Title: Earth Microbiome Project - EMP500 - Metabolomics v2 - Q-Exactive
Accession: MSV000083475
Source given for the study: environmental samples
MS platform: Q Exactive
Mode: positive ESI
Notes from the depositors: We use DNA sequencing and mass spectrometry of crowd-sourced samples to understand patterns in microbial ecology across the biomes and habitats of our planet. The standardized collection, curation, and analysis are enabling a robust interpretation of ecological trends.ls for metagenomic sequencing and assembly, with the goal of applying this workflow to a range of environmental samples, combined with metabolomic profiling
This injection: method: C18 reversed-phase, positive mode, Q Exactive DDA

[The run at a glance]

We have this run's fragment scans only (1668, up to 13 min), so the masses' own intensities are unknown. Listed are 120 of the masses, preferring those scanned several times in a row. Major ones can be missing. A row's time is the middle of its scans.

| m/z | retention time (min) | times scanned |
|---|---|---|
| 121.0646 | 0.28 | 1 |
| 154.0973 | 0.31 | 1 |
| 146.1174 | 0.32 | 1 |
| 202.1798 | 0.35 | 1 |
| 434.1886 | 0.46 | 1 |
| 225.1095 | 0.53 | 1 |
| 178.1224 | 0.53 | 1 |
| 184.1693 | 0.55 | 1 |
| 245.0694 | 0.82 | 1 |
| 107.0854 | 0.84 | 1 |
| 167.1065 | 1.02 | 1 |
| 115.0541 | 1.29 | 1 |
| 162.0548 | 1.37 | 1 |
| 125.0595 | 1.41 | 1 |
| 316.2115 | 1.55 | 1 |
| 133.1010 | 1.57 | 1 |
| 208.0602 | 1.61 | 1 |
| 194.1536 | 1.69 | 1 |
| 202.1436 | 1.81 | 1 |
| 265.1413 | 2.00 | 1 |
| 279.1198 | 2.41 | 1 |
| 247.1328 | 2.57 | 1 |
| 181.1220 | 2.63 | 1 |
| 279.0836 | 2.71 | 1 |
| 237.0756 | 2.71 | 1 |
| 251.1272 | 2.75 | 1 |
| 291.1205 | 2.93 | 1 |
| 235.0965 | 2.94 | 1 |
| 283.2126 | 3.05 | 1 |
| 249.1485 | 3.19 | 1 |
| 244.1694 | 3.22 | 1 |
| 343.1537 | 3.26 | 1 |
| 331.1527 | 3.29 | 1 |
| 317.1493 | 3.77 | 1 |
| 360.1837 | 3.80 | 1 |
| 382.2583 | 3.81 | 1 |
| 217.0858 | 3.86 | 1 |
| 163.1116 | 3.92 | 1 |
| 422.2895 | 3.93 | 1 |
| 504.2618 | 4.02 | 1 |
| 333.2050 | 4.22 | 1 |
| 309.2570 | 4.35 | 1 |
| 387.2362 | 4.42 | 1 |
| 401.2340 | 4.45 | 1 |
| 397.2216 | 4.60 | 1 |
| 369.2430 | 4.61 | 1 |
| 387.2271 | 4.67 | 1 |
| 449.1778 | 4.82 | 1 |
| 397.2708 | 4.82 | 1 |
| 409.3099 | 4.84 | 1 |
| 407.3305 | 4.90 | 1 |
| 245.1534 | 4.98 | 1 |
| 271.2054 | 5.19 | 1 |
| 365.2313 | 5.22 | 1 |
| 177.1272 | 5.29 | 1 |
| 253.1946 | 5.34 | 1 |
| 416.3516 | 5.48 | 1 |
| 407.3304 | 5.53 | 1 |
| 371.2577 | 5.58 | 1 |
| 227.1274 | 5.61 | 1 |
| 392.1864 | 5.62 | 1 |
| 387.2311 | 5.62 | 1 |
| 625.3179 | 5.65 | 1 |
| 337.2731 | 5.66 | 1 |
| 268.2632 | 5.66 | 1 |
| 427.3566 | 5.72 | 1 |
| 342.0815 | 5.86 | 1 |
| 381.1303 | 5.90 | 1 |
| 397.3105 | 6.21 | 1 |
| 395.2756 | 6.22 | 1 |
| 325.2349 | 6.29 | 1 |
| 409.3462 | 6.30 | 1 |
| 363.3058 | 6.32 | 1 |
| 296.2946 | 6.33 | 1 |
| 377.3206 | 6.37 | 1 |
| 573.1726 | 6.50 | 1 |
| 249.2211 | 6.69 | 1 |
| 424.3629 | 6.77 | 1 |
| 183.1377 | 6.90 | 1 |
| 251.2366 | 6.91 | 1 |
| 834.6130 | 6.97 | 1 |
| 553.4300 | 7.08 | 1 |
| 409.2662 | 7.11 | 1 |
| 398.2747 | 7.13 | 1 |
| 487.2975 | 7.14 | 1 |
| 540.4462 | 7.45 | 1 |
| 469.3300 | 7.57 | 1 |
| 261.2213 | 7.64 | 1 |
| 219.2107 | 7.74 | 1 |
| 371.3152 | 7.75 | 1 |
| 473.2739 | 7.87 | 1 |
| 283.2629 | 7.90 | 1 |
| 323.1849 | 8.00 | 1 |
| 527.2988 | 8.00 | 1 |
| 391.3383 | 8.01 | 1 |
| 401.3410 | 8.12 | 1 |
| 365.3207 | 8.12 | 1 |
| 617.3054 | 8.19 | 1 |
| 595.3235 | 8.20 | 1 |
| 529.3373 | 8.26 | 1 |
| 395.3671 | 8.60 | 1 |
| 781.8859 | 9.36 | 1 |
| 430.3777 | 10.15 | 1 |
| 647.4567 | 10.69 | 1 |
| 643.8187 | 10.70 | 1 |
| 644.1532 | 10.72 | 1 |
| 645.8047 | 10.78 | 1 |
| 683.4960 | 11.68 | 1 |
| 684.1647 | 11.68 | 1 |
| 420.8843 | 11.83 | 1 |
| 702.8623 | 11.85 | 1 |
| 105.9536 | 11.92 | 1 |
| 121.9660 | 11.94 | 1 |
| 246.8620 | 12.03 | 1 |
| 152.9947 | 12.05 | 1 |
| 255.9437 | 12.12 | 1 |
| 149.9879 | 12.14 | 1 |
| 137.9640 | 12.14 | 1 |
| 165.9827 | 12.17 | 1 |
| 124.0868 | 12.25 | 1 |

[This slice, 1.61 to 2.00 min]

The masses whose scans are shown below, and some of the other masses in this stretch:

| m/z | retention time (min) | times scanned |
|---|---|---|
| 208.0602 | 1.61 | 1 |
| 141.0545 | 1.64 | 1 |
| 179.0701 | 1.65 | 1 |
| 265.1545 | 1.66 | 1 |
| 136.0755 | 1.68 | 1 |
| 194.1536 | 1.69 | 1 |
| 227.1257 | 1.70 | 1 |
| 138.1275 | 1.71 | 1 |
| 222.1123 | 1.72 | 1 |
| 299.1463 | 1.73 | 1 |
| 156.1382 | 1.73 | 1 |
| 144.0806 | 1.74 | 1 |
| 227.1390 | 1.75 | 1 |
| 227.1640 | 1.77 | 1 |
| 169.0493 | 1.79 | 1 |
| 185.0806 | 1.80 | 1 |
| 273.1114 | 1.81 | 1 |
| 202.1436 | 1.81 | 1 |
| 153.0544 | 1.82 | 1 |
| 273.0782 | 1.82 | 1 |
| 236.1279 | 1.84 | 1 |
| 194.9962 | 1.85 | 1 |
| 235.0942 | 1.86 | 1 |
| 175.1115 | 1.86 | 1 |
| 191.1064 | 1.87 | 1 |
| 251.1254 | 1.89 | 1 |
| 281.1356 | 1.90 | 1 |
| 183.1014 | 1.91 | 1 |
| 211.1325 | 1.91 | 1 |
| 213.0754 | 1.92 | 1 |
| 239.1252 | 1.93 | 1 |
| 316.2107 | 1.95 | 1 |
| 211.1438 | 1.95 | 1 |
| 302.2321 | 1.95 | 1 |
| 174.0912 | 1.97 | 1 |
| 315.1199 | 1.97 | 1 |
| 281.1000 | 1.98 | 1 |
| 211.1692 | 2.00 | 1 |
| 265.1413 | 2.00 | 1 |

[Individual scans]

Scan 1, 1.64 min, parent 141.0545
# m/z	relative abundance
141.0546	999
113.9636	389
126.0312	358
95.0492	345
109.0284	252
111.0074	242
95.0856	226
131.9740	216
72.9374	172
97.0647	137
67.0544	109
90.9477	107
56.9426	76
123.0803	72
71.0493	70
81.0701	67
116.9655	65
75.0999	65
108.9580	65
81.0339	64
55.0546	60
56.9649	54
Precursor loses CH4O to 109.0284, CO2 to 97.0647, CH2O2 to 95.0492, C2H2O3 to 67.0544. Assigned product ions: 109.0284 C6H5O2+, 95.0492 C6H7O+. The ion is C7H9O3+. May be an in-source fragment. (p = 0.98)

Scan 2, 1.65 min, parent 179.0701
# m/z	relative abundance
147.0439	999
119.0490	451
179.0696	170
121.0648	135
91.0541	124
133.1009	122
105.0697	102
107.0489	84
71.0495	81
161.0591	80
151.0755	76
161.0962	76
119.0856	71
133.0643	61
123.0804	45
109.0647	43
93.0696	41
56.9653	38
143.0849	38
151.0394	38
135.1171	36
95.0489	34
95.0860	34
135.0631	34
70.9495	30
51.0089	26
Precursor loses CH4O to 147.0439, C2H4O2 to 119.0490, C2H2O3 to 105.0697. Fragment formulas: 147.0439 C9H7O2+, 119.0490 C8H7O+. [M+H]+ of C10H10O3; a weak lead is Methyl 4-hydroxycinnamate, COC(=O)C=Cc1ccc(O)cc1 or something close to it. (p = 0.52).
Possible structures for C10H10O3 [M+H]+ (probability):
Methyl 4-hydroxycinnamate, COC(=O)C=Cc1ccc(O)cc1: 0.38
Coniferyl aldehyde, COc1cc(C=CC=O)ccc1O: 0.07
other: 0.55

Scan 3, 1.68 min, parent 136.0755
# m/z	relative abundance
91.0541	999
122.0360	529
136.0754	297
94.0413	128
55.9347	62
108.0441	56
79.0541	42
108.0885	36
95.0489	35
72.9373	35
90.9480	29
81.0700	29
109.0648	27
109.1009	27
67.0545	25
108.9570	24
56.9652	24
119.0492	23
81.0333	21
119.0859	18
Precursor loses CH3NO to 91.0541. The ion is C8H10NO+. This scan alone may not settle the call. (p = 0.97)

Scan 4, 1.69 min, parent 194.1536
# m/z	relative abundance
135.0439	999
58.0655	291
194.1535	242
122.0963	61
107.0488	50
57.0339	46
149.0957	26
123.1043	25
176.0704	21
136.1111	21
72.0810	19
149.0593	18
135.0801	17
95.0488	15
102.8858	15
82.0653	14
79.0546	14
Assigned product ions: 122.0963 C8H12N+, 58.0655 C3H8N+. The ion is C12H20NO+.

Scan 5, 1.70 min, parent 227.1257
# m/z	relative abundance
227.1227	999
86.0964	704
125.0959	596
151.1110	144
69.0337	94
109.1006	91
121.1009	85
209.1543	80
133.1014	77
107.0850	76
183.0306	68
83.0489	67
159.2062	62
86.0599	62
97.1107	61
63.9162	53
Small ions: 125.0959 C8H13O+, 107.0850 C8H11+, 86.0964 C5H12N+, 83.0489 C5H7O+. Often a marker: 86.0964 (leucine or isoleucine immonium); isomers are possible.

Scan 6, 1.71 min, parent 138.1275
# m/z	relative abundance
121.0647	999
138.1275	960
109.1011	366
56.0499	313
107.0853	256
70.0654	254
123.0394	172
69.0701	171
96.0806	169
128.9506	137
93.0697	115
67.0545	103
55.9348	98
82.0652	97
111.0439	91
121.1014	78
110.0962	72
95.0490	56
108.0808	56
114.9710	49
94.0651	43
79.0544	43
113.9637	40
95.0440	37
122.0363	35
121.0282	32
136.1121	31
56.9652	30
Precursor loses CH5N to 107.0853, C3H6 to 96.0806, C2H7N to 93.0697, C5H8 to 70.0654. Assigned ions: 109.1011 C8H13+, 107.0853 C8H11+, 70.0654 C4H8N+, 56.0499 C3H6N+. The ion is C9H16N+. (p = 0.92)

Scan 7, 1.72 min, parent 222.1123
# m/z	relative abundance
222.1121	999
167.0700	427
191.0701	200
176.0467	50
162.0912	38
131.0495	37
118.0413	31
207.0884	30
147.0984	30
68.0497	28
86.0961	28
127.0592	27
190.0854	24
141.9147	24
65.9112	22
Peaks explained: 191.0701 C11H11O3+, 167.0700 C9H11O3+, 162.0912 C10H12NO+, 131.0495 C9H7O+, 86.0961 C5H12N+, 68.0497 C4H6N+. The ion is C12H16NO3+. (p = 0.97)

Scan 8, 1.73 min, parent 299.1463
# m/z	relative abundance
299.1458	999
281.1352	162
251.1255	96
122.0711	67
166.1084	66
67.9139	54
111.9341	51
Precursor loses H2O to 281.1352. Likely formula C13H24O6 ([M+Na]+, ion C13H24NaO6+). This scan alone may not settle the call. (p = 0.89)

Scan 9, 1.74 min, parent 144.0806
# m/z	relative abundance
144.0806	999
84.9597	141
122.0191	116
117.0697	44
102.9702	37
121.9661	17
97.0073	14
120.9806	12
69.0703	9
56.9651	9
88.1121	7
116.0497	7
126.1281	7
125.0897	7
Precursor loses HCN to 117.0697. The ion is C10H10N+. This scan alone may not settle the call.

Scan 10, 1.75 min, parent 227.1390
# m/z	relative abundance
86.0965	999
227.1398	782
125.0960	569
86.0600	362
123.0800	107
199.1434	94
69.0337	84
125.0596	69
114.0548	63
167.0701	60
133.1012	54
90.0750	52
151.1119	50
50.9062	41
Peaks explained: 125.0960 C8H13O+, 86.0965 C5H12N+. [M+H]+ of C11H18N2O3; a weak lead is cyclo(L-Leu-L-4-Hyp), CC(C)CC1NC(=O)C2CC(O)CN2C1=O or something close to it. (p = 0.58).
Possible structures for C11H18N2O3 [M+H]+ (probability):
cyclo(L-Leu-L-4-Hyp), CC(C)CC1NC(=O)C2CC(O)CN2C1=O: 0.22
CC(C)CC1NC(=O)C2C(O)CCN2C1=O: 0.12
CC(C)CC1N=C(O)C2CCC(O)N2C1=O: 0.09
CCC(C)C1NC(=O)C2C(O)CCN2C1=O: 0.07
CCC(C)C1NC(=O)C2CC(O)CN2C1=O: 0.06
other: 0.44

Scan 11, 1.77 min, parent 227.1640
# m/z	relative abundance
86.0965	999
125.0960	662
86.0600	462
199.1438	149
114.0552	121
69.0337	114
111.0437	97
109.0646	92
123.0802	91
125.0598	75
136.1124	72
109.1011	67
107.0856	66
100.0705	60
Small ions: 125.0960 C8H13O+, 123.0802 C8H11O+, 111.0437 C6H7O2+, 109.0646 C7H9O+, 69.0337 C4H5O+.

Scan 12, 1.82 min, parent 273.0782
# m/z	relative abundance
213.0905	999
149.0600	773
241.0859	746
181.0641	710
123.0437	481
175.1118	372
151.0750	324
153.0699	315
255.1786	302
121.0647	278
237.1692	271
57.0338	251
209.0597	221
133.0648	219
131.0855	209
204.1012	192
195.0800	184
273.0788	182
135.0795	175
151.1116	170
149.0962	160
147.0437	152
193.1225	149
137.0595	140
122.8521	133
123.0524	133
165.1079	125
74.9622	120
Precursor loses SO3 to 193.1225. Small ions: 153.0699 C12H9+, 131.0855 C10H11+, 123.0437 C7H7O2+, 121.0647 C8H9O+, 57.0338 C3H5O+.

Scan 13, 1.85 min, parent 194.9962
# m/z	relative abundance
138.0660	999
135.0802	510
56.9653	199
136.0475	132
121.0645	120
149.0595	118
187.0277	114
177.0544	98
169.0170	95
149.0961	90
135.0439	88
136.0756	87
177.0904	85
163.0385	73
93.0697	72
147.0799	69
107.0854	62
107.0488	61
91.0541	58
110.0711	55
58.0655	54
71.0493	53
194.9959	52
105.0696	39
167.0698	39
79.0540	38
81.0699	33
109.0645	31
Small ions: 71.0493 C4H7O+.

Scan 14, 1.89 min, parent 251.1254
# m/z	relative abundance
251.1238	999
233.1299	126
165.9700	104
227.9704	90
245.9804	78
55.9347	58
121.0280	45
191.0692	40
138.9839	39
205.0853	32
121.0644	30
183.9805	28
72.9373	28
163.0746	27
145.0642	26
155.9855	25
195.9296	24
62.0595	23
Ion formula probably C12H20NaO4+. This ion alone may not settle the call.

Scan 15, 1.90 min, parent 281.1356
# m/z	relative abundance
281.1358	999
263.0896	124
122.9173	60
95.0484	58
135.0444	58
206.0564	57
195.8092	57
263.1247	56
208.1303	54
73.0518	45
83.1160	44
Precursor loses H2O to 263.1247. Ion formula probably C13H22NaO5+. This ion alone may not settle the call.

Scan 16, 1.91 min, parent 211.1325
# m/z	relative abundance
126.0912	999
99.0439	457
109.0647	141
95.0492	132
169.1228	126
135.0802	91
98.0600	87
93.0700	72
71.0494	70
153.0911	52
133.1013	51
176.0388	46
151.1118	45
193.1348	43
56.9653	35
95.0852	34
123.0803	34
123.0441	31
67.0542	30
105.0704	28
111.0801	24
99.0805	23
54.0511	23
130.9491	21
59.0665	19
Precursor loses C2H2O to 169.1228. Peaks explained: 169.1228 C10H17O2+, 135.0802 C9H11O+, 109.0647 C7H9O+, 99.0439 C5H7O2+, 95.0492 C6H7O+, 93.0700 C7H9+. Likely formula C12H18O3 ([M+H]+, ion C12H19O3+).

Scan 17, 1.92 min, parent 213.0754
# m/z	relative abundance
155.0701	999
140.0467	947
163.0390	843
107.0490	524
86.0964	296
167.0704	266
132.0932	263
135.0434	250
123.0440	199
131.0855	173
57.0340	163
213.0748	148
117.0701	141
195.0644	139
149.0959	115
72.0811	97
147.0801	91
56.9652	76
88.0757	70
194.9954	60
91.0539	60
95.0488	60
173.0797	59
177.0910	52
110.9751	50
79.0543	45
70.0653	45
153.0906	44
Assigned ions: 167.0704 C9H11O3+, 163.0390 C9H7O3+, 155.0701 C8H11O3+, 107.0490 C7H7O+. Ion C10H13O5+; neutral C10H12O5, RDBE 5; structure open.

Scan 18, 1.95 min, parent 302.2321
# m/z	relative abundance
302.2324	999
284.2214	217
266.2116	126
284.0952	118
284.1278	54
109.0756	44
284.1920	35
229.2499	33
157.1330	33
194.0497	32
Precursor loses H2O to 284.2214, 2 H2O to 266.2116. Assigned product ions: 284.2214 C16H30NO3+, 266.2116 C16H28NO2+. Likely formula C16H31NO4 ([M+H]+, ion C16H32NO4+).

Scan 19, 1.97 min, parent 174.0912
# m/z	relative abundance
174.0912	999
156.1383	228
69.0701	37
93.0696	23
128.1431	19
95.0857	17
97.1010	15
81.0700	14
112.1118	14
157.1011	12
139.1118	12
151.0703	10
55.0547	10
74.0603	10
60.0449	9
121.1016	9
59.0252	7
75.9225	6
Ion formula probably C11H12NO+.

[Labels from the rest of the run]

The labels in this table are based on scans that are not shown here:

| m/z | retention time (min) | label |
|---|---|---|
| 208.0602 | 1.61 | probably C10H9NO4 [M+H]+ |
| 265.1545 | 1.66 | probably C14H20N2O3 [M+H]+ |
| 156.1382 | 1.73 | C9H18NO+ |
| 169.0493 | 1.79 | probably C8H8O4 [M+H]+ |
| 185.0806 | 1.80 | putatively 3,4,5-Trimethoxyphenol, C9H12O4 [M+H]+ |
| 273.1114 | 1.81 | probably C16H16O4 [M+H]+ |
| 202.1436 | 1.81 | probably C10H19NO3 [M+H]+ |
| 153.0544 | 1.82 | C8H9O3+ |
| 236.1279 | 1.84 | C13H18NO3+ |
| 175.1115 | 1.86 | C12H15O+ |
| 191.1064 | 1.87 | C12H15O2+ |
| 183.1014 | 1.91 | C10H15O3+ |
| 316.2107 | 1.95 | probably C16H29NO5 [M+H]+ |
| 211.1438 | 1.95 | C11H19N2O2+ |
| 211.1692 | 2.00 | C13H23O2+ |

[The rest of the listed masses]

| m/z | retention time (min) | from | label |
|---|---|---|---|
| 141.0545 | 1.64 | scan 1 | C7H9O3+ |
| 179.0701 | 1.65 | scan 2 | tentatively Methyl 4-hydroxycinnamate or an isomer, C10H10O3 [M+H]+ |
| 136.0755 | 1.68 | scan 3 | probably C8H10NO+ |
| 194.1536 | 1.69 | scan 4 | probably C12H20NO+ |
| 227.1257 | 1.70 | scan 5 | not assigned |
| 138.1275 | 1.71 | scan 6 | C9H16N+ |
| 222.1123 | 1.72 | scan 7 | C12H16NO3+ |
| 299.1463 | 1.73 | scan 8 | probably C13H24O6 [M+Na]+ |
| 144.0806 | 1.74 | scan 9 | probably C10H10N+ |
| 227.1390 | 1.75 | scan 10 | tentatively cyclo(L-Leu-L-4-Hyp) or an isomer, C11H18N2O3 [M+H]+ |
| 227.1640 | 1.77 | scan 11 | not assigned |
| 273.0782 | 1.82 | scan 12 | not assigned |
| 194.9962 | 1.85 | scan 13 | not assigned |
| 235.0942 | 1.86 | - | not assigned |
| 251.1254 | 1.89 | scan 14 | tentatively C12H20NaO4+ |
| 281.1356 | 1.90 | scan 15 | tentatively C13H22NaO5+ |
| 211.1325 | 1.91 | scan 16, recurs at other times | probably C12H18O3 [M+H]+ (perhaps background, or a peak's tail) |
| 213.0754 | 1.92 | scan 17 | C10H13O5+ |
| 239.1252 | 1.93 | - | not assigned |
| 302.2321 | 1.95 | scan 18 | probably C16H31NO4 [M+H]+ |
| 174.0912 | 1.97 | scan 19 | tentatively C11H12NO+ |
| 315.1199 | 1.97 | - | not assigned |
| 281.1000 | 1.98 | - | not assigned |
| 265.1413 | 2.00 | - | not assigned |